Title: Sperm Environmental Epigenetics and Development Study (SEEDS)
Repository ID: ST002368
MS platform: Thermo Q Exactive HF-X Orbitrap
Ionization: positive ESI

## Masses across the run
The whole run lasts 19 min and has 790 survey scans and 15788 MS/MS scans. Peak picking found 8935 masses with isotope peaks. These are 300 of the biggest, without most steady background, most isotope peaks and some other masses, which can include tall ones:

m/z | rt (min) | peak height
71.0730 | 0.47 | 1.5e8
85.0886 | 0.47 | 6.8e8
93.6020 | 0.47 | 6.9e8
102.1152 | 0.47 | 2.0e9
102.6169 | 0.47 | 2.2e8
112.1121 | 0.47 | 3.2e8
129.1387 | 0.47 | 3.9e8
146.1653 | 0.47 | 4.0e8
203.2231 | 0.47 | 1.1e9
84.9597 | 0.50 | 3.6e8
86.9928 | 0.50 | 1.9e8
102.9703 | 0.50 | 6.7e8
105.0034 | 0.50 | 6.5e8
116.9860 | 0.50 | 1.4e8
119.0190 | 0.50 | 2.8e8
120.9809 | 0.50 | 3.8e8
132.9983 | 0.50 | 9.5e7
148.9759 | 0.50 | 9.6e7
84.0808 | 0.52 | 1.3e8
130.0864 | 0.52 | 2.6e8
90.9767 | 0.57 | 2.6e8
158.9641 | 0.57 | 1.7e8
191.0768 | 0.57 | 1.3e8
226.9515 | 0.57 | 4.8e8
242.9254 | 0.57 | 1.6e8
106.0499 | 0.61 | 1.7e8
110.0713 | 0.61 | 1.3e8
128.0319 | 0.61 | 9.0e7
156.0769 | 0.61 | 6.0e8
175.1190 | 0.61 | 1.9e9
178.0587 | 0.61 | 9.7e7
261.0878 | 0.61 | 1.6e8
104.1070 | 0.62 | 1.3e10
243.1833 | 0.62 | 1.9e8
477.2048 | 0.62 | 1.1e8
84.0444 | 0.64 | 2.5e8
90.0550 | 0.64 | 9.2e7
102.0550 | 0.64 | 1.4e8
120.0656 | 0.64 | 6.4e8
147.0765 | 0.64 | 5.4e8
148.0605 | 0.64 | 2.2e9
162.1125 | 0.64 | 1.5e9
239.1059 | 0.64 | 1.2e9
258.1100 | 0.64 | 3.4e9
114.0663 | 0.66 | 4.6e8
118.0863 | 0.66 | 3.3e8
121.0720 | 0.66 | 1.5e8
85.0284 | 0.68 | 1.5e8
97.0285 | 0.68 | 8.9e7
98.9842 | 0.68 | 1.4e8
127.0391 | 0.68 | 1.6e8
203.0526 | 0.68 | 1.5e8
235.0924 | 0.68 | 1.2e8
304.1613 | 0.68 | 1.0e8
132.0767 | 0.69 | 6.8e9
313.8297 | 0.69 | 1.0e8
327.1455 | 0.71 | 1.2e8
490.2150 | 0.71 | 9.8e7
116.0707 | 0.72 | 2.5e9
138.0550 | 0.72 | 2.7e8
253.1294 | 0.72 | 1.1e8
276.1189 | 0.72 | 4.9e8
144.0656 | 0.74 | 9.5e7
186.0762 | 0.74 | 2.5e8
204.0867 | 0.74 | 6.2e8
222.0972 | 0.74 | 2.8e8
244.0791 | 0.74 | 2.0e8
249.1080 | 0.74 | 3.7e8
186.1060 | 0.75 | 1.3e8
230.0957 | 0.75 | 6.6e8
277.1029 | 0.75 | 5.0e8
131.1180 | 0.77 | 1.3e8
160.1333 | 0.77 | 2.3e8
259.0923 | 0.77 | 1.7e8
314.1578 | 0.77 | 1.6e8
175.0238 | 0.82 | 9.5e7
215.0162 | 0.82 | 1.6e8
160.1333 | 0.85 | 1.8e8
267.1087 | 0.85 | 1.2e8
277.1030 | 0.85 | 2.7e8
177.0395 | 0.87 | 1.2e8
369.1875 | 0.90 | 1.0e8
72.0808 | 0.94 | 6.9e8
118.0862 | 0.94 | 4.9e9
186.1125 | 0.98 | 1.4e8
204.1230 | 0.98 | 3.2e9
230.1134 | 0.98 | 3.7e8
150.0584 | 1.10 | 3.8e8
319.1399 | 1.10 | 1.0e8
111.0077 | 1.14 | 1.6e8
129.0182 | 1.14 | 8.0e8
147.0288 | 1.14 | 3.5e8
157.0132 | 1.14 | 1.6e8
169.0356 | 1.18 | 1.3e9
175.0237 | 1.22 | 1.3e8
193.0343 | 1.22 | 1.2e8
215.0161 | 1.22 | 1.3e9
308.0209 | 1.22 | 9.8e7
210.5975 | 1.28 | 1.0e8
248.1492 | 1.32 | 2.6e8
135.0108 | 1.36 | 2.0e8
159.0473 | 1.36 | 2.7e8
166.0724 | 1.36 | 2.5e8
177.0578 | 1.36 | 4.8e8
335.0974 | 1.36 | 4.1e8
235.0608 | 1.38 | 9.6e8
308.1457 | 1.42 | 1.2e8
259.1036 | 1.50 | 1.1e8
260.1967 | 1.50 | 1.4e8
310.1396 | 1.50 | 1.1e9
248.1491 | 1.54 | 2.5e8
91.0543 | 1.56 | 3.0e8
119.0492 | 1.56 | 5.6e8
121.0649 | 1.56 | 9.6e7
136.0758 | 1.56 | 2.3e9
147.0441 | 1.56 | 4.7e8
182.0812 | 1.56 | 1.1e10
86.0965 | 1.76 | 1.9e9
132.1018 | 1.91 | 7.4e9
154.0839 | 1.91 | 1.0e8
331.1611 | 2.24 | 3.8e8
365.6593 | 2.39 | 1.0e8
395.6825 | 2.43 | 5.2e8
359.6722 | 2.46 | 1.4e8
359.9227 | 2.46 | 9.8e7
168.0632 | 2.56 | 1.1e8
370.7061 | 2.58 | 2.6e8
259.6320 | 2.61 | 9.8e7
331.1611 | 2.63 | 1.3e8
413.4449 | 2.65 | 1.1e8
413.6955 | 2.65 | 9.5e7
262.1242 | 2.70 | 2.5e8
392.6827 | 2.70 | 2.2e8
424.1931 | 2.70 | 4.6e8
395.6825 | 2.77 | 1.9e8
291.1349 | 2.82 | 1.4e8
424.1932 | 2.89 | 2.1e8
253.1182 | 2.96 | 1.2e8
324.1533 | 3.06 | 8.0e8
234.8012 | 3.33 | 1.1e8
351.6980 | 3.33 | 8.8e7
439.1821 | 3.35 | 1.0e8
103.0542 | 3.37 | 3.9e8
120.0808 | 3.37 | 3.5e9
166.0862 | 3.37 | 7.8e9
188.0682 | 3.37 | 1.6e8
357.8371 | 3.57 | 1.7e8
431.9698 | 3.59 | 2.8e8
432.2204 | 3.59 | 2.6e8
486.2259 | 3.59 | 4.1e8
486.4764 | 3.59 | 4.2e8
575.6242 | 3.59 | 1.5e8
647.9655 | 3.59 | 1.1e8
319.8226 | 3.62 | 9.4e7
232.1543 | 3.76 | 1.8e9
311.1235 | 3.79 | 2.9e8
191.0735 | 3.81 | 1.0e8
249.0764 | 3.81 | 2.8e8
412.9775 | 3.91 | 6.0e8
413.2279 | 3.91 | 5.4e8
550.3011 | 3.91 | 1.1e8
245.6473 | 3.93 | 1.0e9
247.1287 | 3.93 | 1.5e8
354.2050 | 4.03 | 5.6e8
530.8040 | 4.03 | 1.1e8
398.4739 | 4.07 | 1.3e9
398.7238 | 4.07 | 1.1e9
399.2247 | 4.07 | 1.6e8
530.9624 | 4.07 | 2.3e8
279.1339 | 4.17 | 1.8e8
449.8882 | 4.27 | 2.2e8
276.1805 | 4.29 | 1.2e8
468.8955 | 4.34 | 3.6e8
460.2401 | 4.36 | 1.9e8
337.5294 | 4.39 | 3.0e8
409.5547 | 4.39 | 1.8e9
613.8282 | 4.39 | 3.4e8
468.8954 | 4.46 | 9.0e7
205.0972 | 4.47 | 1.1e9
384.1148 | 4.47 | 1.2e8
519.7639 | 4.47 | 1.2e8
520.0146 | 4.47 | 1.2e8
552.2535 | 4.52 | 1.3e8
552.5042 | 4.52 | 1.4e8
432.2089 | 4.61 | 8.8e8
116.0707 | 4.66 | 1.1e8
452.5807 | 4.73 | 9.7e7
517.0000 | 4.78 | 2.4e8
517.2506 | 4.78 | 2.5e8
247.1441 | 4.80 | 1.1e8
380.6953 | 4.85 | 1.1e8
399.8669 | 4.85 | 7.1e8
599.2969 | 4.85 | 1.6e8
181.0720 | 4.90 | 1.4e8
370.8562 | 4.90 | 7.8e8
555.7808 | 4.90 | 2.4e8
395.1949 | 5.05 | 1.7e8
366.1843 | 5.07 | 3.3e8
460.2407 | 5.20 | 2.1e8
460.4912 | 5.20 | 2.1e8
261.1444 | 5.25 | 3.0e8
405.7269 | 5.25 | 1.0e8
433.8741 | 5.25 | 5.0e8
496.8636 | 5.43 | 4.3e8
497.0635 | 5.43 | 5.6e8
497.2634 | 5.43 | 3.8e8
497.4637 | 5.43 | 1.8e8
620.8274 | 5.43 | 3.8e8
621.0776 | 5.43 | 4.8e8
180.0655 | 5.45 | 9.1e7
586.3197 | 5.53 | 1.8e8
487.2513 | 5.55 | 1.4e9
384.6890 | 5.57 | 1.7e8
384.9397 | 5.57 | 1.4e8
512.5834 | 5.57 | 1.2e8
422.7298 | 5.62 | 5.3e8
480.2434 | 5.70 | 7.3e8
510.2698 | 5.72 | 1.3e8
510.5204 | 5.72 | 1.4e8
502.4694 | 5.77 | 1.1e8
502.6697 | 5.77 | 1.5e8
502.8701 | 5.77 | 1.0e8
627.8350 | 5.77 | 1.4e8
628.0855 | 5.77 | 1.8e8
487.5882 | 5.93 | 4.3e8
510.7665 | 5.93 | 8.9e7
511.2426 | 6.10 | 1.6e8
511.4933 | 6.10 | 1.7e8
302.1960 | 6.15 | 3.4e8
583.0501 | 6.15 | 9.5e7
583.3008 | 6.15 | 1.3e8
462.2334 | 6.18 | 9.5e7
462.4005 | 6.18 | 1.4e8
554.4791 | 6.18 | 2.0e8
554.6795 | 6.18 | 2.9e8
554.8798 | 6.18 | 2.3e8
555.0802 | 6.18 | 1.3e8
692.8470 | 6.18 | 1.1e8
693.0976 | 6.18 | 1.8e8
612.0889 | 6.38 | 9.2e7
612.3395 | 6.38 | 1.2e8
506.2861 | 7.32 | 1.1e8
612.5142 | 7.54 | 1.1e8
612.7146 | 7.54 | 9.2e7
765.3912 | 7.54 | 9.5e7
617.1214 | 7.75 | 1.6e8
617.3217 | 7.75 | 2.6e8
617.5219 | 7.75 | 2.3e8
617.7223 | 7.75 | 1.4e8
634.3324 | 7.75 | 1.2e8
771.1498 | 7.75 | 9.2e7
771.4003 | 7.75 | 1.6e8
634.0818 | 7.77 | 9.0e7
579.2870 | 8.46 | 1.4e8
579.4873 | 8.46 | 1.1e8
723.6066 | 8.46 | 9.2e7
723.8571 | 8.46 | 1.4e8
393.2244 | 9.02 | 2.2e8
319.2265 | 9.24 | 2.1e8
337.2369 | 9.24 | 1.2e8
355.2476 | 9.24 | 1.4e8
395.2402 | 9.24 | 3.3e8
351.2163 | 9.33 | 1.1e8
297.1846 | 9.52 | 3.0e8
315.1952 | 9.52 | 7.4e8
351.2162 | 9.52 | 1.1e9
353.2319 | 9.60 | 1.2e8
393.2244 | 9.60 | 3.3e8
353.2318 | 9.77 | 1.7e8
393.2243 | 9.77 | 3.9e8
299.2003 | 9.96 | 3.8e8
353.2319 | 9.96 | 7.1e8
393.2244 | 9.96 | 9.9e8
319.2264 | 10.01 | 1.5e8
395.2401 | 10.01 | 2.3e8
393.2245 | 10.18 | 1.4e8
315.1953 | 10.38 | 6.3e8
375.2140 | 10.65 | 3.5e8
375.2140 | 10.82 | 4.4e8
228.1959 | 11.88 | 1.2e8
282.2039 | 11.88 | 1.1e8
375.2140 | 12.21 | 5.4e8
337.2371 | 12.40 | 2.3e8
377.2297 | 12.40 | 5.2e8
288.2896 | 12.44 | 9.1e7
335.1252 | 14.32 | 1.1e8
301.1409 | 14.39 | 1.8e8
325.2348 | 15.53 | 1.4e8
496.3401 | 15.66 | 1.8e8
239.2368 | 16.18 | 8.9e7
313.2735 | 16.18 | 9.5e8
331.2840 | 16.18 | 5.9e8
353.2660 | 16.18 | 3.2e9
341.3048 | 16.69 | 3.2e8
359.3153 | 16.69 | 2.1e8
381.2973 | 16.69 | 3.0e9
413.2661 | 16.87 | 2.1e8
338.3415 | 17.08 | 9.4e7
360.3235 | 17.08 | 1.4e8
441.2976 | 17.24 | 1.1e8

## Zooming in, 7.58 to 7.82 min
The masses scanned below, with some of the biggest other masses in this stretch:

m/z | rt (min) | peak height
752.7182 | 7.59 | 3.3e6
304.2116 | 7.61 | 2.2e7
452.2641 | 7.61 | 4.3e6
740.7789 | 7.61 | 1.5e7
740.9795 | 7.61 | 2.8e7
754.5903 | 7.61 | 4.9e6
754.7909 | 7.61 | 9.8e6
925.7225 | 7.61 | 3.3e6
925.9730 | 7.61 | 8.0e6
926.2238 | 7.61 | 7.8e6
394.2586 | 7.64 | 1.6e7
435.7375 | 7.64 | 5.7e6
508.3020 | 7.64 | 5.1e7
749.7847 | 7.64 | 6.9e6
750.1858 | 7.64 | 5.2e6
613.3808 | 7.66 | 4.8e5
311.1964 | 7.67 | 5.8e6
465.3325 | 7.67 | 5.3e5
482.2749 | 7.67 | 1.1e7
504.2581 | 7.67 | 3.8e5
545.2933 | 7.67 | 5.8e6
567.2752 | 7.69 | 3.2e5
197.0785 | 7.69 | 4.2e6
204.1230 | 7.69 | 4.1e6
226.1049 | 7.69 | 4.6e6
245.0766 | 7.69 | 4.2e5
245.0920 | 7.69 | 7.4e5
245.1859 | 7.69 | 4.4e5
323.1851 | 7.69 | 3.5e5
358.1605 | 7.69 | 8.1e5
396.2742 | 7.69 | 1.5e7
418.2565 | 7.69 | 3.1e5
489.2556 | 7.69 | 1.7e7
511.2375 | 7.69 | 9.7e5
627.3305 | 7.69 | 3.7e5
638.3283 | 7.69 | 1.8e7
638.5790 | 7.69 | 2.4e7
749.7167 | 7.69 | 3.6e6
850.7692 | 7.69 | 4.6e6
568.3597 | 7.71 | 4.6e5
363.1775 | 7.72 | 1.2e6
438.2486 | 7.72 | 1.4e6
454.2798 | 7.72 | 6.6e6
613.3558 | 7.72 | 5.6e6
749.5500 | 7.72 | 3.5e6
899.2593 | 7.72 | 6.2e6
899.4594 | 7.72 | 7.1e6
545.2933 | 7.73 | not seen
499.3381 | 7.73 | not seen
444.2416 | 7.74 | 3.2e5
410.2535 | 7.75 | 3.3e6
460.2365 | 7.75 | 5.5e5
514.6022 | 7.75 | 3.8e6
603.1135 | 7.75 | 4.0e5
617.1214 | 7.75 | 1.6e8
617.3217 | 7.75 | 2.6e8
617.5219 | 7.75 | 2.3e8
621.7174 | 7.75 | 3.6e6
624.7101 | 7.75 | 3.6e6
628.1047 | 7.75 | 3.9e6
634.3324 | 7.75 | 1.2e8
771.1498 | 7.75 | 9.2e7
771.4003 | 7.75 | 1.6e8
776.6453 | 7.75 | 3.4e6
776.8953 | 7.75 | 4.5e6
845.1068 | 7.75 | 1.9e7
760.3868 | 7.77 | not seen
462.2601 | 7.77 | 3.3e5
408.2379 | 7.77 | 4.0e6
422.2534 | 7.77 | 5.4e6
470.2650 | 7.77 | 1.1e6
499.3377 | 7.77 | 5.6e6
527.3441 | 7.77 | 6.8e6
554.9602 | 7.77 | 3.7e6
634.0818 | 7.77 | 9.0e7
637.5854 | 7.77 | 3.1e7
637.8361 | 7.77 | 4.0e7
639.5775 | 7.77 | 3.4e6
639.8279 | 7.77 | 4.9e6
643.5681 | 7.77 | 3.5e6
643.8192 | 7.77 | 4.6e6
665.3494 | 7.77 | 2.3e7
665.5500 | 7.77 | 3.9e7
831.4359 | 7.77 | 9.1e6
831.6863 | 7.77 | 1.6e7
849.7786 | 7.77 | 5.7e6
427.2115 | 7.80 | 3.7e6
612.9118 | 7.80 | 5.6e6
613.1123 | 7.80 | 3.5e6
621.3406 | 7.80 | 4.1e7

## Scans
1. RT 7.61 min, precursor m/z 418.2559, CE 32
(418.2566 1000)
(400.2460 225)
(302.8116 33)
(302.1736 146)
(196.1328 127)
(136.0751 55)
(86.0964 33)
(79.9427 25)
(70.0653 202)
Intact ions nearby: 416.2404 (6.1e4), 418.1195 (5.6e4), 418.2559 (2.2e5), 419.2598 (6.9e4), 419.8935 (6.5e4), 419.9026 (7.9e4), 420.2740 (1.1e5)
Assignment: Tentative composition C22H37NNaO5+. Confidence 0.74.
Peak formulas, by exact mass: 70.0653 C4H8N+; 86.0964 C5H12N+; 136.0751 C8H10NO+; 196.1328 C11H18NO2+; 302.1736 C16H25NNaO3+ (loss of C6H12O2); 400.2460 C22H35NNaO4+ (loss of H2O); 418.2566 C22H37NNaO5+ precursor
Possible structures for C22H37NO5 [M+Na]+ (probability): Prostaglandin H2-ethanolamine, CCCCCC(O)C=CC1C2CC(OO2)C1CC=CCCCC(=O)NCCO 0.12; Prostaglandin E2 Ethanolamide, CCCCCC(O)C=CC1C(O)CC(=O)C1CC=CCCCC(=O)NCCO 0.03; none of these 0.85

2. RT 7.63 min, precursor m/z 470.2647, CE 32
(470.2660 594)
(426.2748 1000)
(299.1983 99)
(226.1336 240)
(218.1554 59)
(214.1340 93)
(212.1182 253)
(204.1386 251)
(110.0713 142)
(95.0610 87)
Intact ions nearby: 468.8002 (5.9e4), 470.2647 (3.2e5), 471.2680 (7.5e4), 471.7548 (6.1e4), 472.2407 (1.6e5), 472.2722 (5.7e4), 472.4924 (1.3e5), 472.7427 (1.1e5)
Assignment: Tentative composition C26H36N3O5+. Confidence 0.82.
Peak formulas, by exact mass: 95.0610 C5H7N2+; 110.0713 C5H8N3+; 204.1386 C13H18NO+; 212.1182 C13H14N3+; 214.1340 C13H16N3+; 226.1336 C14H16N3+; 426.2748 C25H36N3O3+ (loss of CO2); 470.2660 C26H36N3O5+ precursor

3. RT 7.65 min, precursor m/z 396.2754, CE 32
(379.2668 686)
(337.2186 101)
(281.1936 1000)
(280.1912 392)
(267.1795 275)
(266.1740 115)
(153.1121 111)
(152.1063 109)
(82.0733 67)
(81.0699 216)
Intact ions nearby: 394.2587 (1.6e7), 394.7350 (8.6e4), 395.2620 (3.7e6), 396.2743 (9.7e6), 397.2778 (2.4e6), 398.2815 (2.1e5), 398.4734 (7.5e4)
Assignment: Tentative composition C22H38NO5+. This scan alone may not settle the call. Much of the strong signal is not assigned to this ion.

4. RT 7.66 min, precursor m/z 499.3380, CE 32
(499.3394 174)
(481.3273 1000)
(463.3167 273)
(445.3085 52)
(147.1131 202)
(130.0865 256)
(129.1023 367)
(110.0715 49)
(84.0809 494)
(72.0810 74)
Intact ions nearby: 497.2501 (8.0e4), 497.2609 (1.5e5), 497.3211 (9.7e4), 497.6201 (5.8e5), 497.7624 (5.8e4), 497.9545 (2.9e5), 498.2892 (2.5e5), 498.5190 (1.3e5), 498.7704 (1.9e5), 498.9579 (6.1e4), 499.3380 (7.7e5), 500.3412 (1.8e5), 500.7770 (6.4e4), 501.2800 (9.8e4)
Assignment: C26H47N2O7+; most likely C26H46N2O7 as [M+H]+. No structure assigned. Confidence 0.81.
Peak formulas, by exact mass: 72.0810 C4H10N+; 84.0809 C5H10N+; 129.1023 C6H13N2O+; 130.0865 C6H12NO2+; 147.1131 C6H15N2O2+; 463.3167 C26H43N2O5+ (loss of 2 H2O); 481.3273 C26H45N2O6+ (loss of H2O); 499.3394 C26H47N2O7+ precursor

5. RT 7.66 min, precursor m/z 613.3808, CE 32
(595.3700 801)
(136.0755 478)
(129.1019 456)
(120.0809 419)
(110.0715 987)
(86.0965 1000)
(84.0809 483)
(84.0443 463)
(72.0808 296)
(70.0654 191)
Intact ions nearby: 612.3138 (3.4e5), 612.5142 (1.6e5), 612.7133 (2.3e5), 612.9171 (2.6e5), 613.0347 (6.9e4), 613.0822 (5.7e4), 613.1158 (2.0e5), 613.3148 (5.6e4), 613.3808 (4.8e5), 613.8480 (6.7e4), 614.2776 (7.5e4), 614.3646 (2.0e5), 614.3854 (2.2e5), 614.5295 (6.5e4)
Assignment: Ranked ion formulas (unconfirmed): C30H53N4O9+, score 0.92. Top candidate: [M+H]+ of C30H52N4O9. Under C30H53N4O9+: assigned product ions: 595.3700 C30H51N4O8+, 136.0755 C8H10NO+, 129.1019 C6H13N2O+, 120.0809 C8H10N+, 110.0715 C5H8N3+, 86.0965 C5H12N+, 84.0809 C5H10N+, 84.0443 C4H6NO+, 72.0808 C4H10N+, 70.0654 C4H8N+. Neutral losses: H2O to 595.3700. The spectrum may be mixed.

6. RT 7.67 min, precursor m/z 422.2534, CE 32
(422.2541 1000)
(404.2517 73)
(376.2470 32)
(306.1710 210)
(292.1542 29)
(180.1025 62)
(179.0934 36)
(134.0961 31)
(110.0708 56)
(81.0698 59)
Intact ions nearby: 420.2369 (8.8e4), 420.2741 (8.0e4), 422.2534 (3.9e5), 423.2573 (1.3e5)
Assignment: Tentative composition C23H36NO6+. Confidence 0.51.
Peak formulas, by exact mass: 81.0698 C6H9+; 134.0961 C9H12N+; 179.0934 C10H13NO2+•; 180.1025 C10H14NO2+; 292.1542 C16H22NO4+ (loss of C7H14O2); 306.1710 C17H24NO4+ (loss of C6H12O2); 422.2541 C23H36NO6+ precursor

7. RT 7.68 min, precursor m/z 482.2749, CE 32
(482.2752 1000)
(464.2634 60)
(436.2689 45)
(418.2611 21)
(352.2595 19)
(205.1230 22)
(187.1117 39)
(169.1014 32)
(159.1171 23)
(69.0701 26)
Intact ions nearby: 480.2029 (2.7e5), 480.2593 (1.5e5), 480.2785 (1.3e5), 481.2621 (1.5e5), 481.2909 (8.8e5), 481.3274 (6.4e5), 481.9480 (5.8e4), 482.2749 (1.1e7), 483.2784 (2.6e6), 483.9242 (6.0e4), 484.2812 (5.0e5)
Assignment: Composition C25H40NO8+; not identified further. Confidence 0.96.
Peak formulas, by exact mass: 69.0701 C5H9+; 159.1171 C12H15+; 169.1014 C13H13+; 187.1117 C13H15O+; 205.1230 C13H17O2+; 436.2689 C24H38NO6+ (loss of CH2O2); 464.2634 C25H38NO7+ (loss of H2O); 482.2752 C25H40NO8+ precursor

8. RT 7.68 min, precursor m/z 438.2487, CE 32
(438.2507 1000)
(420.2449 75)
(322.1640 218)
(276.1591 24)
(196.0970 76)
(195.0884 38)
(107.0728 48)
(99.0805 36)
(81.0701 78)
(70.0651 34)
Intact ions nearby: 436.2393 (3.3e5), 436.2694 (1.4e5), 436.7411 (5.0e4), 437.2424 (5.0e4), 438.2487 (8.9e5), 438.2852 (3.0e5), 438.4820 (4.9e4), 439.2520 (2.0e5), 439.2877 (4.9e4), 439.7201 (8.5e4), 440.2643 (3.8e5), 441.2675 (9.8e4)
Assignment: Tentative composition C23H36NO7+. Confidence 0.51.
Peak formulas, by exact mass: 70.0651 C4H8N+; 81.0701 C6H9+; 99.0805 C6H11O+; 107.0728 C7H9N+•; 195.0884 C10H13NO3+•; 196.0970 C10H14NO3+; 276.1591 C16H22NO3+ (loss of C7H14O4); 322.1640 C17H24NO5+ (loss of C6H12O2); 438.2507 C23H36NO7+ precursor

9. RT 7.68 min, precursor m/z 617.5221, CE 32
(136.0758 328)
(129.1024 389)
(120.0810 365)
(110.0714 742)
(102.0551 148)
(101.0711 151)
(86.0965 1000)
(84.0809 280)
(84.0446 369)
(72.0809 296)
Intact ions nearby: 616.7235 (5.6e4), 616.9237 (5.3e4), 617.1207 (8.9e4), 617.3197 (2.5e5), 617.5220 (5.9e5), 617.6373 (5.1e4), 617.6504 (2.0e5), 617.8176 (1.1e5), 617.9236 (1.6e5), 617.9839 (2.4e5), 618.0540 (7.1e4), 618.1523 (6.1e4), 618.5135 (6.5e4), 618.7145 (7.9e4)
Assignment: Small ions: 136.0758 C8H10NO+, 129.1024 C6H13N2O+, 120.0810 C8H10N+, 110.0714 C5H8N3+, 102.0551 C4H8NO2+, 101.0711 C4H9N2O+, 86.0965 C5H12N+, 84.0809 C5H10N+, 84.0446 C4H6NO+, 72.0809 C4H10N+. Often a marker: 136.0758 (tyrosine immonium), 120.0810 (phenylalanine immonium), 110.0714 (histidine immonium); isomers are possible. The spectrum may be mixed.

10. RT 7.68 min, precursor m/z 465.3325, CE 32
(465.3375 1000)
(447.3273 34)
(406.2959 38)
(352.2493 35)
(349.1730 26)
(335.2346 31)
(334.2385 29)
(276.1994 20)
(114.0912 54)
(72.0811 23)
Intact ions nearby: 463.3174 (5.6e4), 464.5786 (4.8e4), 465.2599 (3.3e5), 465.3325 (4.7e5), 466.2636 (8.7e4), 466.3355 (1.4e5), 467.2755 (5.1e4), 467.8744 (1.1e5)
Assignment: Ranked ion formulas (unconfirmed): C26H45N2O5+, score 0.33. Small ions: 114.0912 C6H12NO+, 72.0811 C4H10N+.

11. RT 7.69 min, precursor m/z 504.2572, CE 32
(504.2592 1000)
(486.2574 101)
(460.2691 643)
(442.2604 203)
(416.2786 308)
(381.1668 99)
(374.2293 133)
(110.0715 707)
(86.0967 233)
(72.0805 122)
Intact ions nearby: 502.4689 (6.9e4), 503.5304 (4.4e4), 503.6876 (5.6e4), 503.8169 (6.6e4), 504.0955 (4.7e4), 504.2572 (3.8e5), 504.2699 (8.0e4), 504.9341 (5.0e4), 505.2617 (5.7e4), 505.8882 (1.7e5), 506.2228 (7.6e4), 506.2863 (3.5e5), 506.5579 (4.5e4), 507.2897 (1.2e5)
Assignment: Composition C25H39NNaO8+; not identified further. Another ion of the same compound would help confirm this.

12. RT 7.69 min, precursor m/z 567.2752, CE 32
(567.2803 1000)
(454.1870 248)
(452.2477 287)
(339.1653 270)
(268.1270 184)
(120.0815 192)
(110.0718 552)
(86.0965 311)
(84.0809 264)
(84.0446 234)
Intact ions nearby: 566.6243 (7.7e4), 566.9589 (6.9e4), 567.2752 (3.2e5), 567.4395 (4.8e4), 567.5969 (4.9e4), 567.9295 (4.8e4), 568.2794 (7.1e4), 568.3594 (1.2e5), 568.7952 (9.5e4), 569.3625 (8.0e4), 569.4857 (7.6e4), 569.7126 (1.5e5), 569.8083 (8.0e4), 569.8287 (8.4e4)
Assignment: Small ions: 110.0718 C5H8N3+, 86.0965 C5H12N+, 84.0809 C5H10N+, 84.0446 C4H6NO+. Often a marker: 110.0718 (histidine immonium), 86.0965 (leucine or isoleucine immonium), 84.0809 (lysine or pipecolate immonium); isomers are possible. The spectrum may be mixed.

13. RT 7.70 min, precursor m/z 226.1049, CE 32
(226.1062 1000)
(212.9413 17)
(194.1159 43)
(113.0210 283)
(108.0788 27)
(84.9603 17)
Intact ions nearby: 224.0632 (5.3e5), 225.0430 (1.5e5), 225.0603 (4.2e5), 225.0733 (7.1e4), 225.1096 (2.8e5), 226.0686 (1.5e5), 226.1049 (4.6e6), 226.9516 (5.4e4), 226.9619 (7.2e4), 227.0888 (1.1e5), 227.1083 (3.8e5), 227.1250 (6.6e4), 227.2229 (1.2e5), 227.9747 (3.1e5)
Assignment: C9H17NNaO4+; most likely C9H17NO4 as [M+Na]+. No structure assigned. Confidence 0.99.
Peak formulas, by exact mass: 108.0788 C5H11NNa+ (loss of C4H6O4); 113.0210 C3H6NaO3+ (loss of C6H11NO); 226.1062 C9H17NNaO4+ precursor
Possible structures for C9H17NO4 [M+Na]+ (probability): N-Lactoyl-leucine (N-Lac-Leu), CC(C)CC(NC(=O)C(C)O)C(=O)O 0.15; none of these 0.85

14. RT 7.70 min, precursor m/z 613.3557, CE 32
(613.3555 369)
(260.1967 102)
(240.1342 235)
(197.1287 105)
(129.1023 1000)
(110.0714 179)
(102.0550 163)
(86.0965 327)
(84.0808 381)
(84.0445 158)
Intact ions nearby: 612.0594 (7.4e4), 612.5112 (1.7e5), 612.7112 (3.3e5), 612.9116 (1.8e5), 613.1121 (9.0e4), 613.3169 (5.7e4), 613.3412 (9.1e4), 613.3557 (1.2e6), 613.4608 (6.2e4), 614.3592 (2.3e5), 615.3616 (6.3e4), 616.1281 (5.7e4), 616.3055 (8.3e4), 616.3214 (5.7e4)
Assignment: Tentative composition C28H49N6O9+. Confidence 0.78.
Peak formulas, by exact mass: 84.0445 C4H6NO+; 84.0808 C5H10N+; 86.0965 C5H12N+; 102.0550 C4H8NO2+; 110.0714 C5H8N3+; 129.1023 C6H13N2O+; 197.1287 C10H17N2O2+; 240.1342 C11H18N3O3+; 260.1967 C12H26N3O3+; 613.3555 C28H49N6O9+ precursor

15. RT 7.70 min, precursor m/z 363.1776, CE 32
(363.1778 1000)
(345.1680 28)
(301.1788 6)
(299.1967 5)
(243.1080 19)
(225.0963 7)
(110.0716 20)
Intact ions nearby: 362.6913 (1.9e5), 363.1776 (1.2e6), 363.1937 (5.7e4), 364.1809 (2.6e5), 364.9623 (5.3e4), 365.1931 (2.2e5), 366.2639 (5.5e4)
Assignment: Tentative composition C18H28NaO6+. This scan alone may not settle the call.

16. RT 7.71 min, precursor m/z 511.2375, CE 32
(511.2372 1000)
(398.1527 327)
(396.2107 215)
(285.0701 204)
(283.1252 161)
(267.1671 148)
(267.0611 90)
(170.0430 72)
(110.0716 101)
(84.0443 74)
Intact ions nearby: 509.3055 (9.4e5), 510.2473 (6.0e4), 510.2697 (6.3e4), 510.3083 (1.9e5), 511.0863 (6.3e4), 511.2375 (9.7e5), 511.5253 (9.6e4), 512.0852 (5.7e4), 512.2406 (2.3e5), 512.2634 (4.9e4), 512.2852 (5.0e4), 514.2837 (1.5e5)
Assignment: C21H36N4NaO9+; most likely C21H36N4O9 as [M+Na]+. No structure assigned. Confidence 0.99. Class: Polypeptides.
Peak formulas, by exact mass: 84.0443 C4H6NO+; 110.0716 C5H8N3+; 170.0430 C5H9NNaO4+; 267.0611 C11H11N2O6+; 283.1252 C8H19N4O7+; 285.0701 C9H14N2NaO7+; 396.2107 C17H31N3NaO6+ (loss of C4H5NO3); 398.1527 C15H25N3NaO8+ (loss of C6H11NO); 511.2372 C21H36N4NaO9+ precursor

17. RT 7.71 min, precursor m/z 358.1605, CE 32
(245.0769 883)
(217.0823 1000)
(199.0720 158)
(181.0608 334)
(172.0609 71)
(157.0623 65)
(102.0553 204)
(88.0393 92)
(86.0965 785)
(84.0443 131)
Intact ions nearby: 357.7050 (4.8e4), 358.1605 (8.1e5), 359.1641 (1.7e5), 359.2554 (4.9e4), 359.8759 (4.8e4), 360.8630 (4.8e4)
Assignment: Tentative composition C15H24N3O7+. Confidence 0.83.
Peak formulas, by exact mass: 84.0443 C4H6NO+; 86.0965 C5H12N+; 88.0393 C3H6NO2+; 102.0553 C4H8NO2+; 172.0609 C7H10NO4+ (loss of C8H14N2O3); 181.0608 C8H9N2O3+ (loss of C7H15NO4); 199.0720 C8H11N2O4+ (loss of C7H13NO3); 217.0823 C8H13N2O5+ (loss of C7H11NO2); 245.0769 C9H13N2O6+ (loss of C6H11NO)

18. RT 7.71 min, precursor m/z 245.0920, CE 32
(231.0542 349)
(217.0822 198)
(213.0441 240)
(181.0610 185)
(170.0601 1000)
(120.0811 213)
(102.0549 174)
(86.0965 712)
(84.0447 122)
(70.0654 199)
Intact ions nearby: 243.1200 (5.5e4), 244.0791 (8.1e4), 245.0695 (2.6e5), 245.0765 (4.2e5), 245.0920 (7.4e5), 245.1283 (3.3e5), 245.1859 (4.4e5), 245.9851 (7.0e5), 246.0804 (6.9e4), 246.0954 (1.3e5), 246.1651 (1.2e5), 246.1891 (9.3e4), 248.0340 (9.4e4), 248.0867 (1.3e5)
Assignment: Tentative composition C13H13N2O3+. This spectrum alone may not be enough to confirm it. Confidence 0.80. The spectrum may be mixed.
Peak formulas, by exact mass: 70.0654 C4H8N+ (loss of C9H5NO3); 84.0447 C4H6NO+ (loss of C9H7NO2); 102.0549 C4H8NO2+ (loss of C9H5NO); 120.0811 C8H10N+ (loss of C5H3NO3); 170.0601 C11H8NO+ (loss of C2H5NO2); 181.0610 C8H9N2O3+ (loss of C5H4)

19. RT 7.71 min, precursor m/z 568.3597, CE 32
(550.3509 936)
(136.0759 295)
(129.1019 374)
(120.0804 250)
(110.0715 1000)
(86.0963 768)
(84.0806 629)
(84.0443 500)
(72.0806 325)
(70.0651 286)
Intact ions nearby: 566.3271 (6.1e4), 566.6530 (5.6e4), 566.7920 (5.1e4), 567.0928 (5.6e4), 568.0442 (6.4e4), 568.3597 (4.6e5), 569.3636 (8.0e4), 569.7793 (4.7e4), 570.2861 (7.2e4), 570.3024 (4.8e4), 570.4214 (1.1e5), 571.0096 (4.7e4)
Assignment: Ranked ion formulas (unconfirmed): C29H50N3O8+, score 0.31. Neutral losses: H2O to 550.3509. Small ions: 136.0759 C8H10NO+, 129.1019 C6H13N2O+, 120.0804 C8H10N+, 110.0715 C5H8N3+, 86.0963 C5H12N+, 84.0806 C5H10N+, 84.0443 C4H6NO+, 72.0806 C4H10N+, 70.0651 C4H8N+. Often a marker: 136.0759 (tyrosine immonium), 120.0804 (phenylalanine immonium), 110.0715 (histidine immonium); isomers are possible.

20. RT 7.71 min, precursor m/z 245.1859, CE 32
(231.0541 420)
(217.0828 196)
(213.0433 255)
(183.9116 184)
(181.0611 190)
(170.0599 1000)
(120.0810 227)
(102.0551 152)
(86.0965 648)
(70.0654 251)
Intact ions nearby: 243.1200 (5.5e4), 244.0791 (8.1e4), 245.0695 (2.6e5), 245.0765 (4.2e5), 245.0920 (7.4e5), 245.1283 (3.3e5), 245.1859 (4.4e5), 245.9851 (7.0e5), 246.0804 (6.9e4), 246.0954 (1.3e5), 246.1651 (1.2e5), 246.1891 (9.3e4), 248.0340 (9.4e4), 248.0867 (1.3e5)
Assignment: Composition C12H25N2O3+; not identified further. This scan alone may not settle the call. Much of the strong signal is not assigned to this ion. The spectrum may be mixed.

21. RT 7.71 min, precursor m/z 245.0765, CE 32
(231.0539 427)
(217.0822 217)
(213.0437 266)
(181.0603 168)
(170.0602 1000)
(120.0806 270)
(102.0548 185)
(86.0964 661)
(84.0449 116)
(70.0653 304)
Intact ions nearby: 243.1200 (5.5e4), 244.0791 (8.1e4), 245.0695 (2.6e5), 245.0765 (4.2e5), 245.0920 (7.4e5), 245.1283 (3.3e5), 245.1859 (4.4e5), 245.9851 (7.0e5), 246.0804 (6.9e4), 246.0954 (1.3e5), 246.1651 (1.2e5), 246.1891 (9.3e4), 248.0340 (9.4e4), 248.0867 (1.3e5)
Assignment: Tentative composition C9H13N2O6+. This spectrum alone may not be enough to confirm it. The spectrum may be mixed.

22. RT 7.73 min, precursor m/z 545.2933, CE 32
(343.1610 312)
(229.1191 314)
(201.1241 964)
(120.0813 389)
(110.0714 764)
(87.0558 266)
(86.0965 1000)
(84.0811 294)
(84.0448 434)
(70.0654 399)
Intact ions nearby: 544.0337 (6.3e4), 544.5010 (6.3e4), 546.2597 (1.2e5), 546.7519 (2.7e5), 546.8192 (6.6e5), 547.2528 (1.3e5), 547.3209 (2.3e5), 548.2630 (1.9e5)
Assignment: C23H41N6O9+; most likely C23H40N6O9 as [M+H]+. No structure assigned. This scan alone may not settle the call. Confidence 0.90.
Peak formulas, by exact mass: 70.0654 C4H8N+; 84.0448 C4H6NO+; 84.0811 C5H10N+; 86.0965 C5H12N+; 87.0558 C3H7N2O+; 110.0714 C5H8N3+; 120.0813 C8H10N+; 201.1241 C9H17N2O3+; 343.1610 C14H23N4O6+

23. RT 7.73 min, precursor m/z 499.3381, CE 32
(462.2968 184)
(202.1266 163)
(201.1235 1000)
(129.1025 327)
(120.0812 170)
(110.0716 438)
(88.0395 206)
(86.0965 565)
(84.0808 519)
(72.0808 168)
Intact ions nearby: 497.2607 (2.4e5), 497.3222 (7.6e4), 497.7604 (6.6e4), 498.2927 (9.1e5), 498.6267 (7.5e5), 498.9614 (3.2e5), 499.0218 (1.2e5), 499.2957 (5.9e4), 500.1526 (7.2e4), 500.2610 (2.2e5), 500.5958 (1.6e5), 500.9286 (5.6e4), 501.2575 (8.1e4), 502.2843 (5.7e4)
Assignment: Tentative composition C26H47N2O7+. Another ion of the same compound would help confirm this. Confidence 0.65.
Peak formulas, by exact mass: 72.0808 C4H10N+; 84.0808 C5H10N+; 86.0965 C5H12N+; 88.0395 C3H6NO2+; 120.0812 C8H10N+; 129.1025 C6H13N2O+; 201.1235 C9H17N2O3+

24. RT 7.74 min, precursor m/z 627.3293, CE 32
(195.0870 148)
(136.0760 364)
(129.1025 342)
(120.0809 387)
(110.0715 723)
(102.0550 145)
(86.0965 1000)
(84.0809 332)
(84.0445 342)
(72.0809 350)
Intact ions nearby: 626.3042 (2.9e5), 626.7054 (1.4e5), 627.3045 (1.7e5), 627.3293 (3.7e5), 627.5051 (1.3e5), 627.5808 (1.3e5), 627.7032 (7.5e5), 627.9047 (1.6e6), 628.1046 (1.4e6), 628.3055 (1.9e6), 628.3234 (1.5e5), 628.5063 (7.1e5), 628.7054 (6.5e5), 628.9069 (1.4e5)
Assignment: Small ions: 136.0760 C8H10NO+, 129.1025 C6H13N2O+, 120.0809 C8H10N+, 110.0715 C5H8N3+, 102.0550 C4H8NO2+, 86.0965 C5H12N+, 84.0809 C5H10N+, 84.0445 C4H6NO+, 72.0809 C4H10N+. Often a marker: 136.0760 (tyrosine immonium), 120.0809 (phenylalanine immonium), 110.0715 (histidine immonium); isomers are possible. The spectrum may be mixed.

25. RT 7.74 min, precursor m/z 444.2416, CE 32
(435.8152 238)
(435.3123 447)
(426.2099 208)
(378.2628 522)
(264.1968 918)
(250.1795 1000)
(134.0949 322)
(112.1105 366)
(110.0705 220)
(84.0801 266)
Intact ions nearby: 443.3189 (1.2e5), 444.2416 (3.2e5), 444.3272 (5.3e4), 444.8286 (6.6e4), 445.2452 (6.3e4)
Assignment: Ranked ion formulas (unconfirmed): C22H38NO6S+, score 0.18.

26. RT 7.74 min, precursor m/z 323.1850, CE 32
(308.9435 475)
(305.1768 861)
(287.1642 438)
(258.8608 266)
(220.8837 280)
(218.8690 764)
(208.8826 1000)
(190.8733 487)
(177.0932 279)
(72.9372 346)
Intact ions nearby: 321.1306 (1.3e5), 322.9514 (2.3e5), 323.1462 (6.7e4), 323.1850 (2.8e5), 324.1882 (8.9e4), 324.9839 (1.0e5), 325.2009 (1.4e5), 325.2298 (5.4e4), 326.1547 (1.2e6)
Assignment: Neutral losses: 2 H2O to 287.1642. The spectrum may be mixed.

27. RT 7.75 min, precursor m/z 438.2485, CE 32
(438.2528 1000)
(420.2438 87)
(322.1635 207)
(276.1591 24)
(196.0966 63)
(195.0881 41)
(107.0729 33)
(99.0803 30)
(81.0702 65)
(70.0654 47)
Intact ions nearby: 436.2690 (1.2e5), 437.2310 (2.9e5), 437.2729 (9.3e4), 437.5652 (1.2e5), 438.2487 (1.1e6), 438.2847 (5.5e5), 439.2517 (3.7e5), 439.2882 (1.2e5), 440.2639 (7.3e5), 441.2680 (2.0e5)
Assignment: Small ions: 99.0803 C6H11O+, 81.0702 C6H9+, 70.0654 C4H8N+. Often a marker: 70.0654 (proline immonium); isomers are possible.

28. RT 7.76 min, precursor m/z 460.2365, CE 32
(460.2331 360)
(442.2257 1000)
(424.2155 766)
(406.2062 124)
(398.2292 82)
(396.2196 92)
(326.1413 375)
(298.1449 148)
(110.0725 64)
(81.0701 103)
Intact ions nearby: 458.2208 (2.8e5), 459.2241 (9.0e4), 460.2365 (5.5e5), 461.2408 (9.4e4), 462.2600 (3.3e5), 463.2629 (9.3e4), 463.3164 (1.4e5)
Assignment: Ranked ion formulas (unconfirmed): C22H38NO7S+, score 0.56. Top candidate: [M+H]+ of C22H37NO7S. Under C22H38NO7S+: assigned ions: 442.2257 C22H36NO6S+, 424.2155 C22H34NO5S+, 406.2062 C22H32NO4S+, 396.2196 C21H34NO4S+, 326.1413 C16H24NO4S+, 81.0701 C6H9+. Neutral losses: H2O to 442.2257, 2 H2O to 424.2155, 3 H2O to 406.2062.

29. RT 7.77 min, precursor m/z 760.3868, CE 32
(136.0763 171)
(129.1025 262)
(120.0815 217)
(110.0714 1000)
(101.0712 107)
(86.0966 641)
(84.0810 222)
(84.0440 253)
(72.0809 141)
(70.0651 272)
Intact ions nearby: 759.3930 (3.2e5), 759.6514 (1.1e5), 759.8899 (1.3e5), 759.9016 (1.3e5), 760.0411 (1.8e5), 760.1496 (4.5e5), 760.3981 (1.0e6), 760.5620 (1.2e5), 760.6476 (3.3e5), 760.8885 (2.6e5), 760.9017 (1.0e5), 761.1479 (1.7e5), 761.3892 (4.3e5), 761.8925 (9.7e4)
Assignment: Small ions: 136.0763 C8H10NO+, 129.1025 C6H13N2O+, 110.0714 C5H8N3+, 101.0712 C4H9N2O+, 86.0966 C5H12N+, 84.0810 C5H10N+, 84.0440 C4H6NO+, 72.0809 C4H10N+, 70.0651 C4H8N+. Often a marker: 136.0763 (tyrosine immonium), 110.0714 (histidine immonium), 86.0966 (leucine or isoleucine immonium); isomers are possible.

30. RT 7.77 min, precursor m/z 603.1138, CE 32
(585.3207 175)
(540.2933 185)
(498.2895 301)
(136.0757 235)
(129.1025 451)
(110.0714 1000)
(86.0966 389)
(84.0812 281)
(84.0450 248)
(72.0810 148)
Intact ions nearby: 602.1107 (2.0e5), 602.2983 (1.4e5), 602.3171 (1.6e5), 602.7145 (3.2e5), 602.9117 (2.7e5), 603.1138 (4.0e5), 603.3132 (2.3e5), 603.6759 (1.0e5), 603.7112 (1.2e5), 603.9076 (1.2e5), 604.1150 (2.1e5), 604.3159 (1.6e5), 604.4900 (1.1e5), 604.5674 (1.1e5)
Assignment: Small ions: 136.0757 C8H10NO+, 129.1025 C6H13N2O+, 110.0714 C5H8N3+, 86.0966 C5H12N+, 84.0812 C5H10N+, 84.0450 C4H6NO+, 72.0810 C4H10N+. Often a marker: 136.0757 (tyrosine immonium), 110.0714 (histidine immonium), 86.0966 (leucine or isoleucine immonium); isomers are possible. The spectrum may be mixed.

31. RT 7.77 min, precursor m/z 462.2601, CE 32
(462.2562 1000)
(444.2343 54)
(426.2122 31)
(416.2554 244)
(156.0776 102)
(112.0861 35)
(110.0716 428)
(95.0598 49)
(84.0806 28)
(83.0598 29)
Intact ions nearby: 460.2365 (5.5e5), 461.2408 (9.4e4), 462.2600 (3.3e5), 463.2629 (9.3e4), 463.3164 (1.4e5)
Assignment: Neutral losses: CH2O2 to 416.2554. Small ions: 110.0716 C5H8N3+, 84.0806 C5H10N+. Often a marker: 110.0716 (histidine immonium); isomers are possible.

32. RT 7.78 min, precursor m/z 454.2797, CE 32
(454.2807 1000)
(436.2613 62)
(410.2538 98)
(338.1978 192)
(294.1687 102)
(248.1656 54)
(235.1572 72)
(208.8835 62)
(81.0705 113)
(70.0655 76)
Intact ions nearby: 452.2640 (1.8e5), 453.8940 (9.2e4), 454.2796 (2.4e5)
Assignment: Tentative composition C24H40NO7+.

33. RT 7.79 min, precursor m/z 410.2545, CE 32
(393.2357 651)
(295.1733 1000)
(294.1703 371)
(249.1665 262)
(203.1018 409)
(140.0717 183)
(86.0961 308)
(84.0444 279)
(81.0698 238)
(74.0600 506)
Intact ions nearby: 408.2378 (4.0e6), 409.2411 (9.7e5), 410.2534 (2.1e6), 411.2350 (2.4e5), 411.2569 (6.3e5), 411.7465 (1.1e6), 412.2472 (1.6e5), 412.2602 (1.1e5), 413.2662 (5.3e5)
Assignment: Elutes with scan 32, whose fragments include this mass, so it may be a piece broken off in the ion source. From this scan alone: Composition C22H36NO6+; not identified further. This scan alone may not settle the call. Much of the strong signal is not assigned to this ion.

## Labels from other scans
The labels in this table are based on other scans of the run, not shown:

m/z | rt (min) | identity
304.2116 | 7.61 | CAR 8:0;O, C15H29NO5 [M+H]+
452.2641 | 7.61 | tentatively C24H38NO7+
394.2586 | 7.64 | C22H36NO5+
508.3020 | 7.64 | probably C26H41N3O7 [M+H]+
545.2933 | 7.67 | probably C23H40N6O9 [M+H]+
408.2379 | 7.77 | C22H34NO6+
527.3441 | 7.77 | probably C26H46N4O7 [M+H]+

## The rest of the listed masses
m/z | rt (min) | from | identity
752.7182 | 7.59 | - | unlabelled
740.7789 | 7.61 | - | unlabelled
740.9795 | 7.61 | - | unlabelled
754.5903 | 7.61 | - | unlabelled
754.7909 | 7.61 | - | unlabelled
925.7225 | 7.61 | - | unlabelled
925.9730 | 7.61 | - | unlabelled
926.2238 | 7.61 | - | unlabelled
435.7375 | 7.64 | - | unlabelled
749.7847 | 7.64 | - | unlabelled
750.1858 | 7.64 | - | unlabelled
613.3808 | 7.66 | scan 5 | unlabelled
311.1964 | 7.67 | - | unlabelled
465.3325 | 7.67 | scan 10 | unlabelled
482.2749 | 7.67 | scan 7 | C25H40NO8+
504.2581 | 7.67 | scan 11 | probably C25H39NNaO8+
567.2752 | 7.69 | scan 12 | unlabelled
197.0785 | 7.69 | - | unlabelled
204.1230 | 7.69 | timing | probably [M+H]+ of the molecule that gives 226.1049 (C9H17NO4)
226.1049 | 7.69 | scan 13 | probably C9H17NO4 [M+Na]+
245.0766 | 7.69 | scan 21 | tentatively C9H13N2O6+ (the spectrum may be mixed)
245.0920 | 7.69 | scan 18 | tentatively C13H13N2O3+ (the spectrum may be mixed)
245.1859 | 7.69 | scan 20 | probably C12H25N2O3+ (the spectrum may be mixed)
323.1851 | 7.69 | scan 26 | unlabelled
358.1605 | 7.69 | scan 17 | tentatively C15H24N3O7+
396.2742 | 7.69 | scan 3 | tentatively C22H38NO5+ (the spectrum may be mixed)
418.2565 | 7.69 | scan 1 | tentatively C22H37NNaO5+
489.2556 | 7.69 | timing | probably [M+H]+ of the molecule that gives 511.2375 (C21H36N4O9)
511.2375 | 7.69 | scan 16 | probably C21H36N4O9 [M+Na]+
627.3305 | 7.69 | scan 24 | unlabelled
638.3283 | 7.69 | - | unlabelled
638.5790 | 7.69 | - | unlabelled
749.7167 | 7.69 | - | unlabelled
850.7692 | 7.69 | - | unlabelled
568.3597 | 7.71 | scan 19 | unlabelled
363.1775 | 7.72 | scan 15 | tentatively C18H28NaO6+
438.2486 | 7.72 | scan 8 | tentatively C23H36NO7+
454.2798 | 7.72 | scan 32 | tentatively C24H40NO7+
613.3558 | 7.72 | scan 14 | tentatively C28H49N6O9+
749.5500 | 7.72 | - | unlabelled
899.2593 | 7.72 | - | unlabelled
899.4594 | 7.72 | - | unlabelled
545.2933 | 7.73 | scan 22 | probably C23H40N6O9 [M+H]+ (not in the survey scan, so doubtful)
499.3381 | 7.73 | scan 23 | tentatively C26H47N2O7+ (not in the survey scan, so doubtful)
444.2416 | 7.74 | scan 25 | unlabelled
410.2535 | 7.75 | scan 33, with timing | C22H36NO6+, probably an in-source fragment of the molecule that gives 454.2798 (tentatively C24H40NO7+)
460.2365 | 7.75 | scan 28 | unlabelled
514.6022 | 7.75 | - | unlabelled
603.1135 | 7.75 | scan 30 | unlabelled
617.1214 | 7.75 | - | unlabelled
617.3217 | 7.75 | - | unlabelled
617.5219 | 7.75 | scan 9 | unlabelled
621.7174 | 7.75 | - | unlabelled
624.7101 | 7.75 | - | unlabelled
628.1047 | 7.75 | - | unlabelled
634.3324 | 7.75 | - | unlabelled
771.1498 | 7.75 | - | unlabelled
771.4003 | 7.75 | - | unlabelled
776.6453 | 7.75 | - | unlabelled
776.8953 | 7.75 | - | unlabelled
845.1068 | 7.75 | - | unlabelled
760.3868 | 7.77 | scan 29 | unlabelled
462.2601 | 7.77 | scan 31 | unlabelled
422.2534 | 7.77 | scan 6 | tentatively C23H36NO6+
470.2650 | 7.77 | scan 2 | tentatively C26H36N3O5+
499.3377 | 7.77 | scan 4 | probably C26H46N2O7 [M+H]+
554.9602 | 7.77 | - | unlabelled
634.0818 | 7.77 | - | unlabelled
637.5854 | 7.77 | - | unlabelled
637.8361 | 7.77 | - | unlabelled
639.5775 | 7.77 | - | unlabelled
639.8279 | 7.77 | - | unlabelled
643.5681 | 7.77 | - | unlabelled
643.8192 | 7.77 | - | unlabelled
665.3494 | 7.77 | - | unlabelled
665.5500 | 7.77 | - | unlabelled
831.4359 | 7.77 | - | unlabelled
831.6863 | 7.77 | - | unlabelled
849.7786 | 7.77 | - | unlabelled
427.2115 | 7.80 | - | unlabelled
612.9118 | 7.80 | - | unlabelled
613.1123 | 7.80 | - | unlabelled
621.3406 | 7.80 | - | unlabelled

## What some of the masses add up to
- At 7.69 min, 2 masses probably come from one molecule, C9H17NO4: 226.1049 [M+Na]+ and 204.1230 [M+H]+.
- At 7.69 min, 2 masses probably come from one molecule, C21H36N4O9: 511.2375 [M+Na]+ and 489.2556 [M+H]+.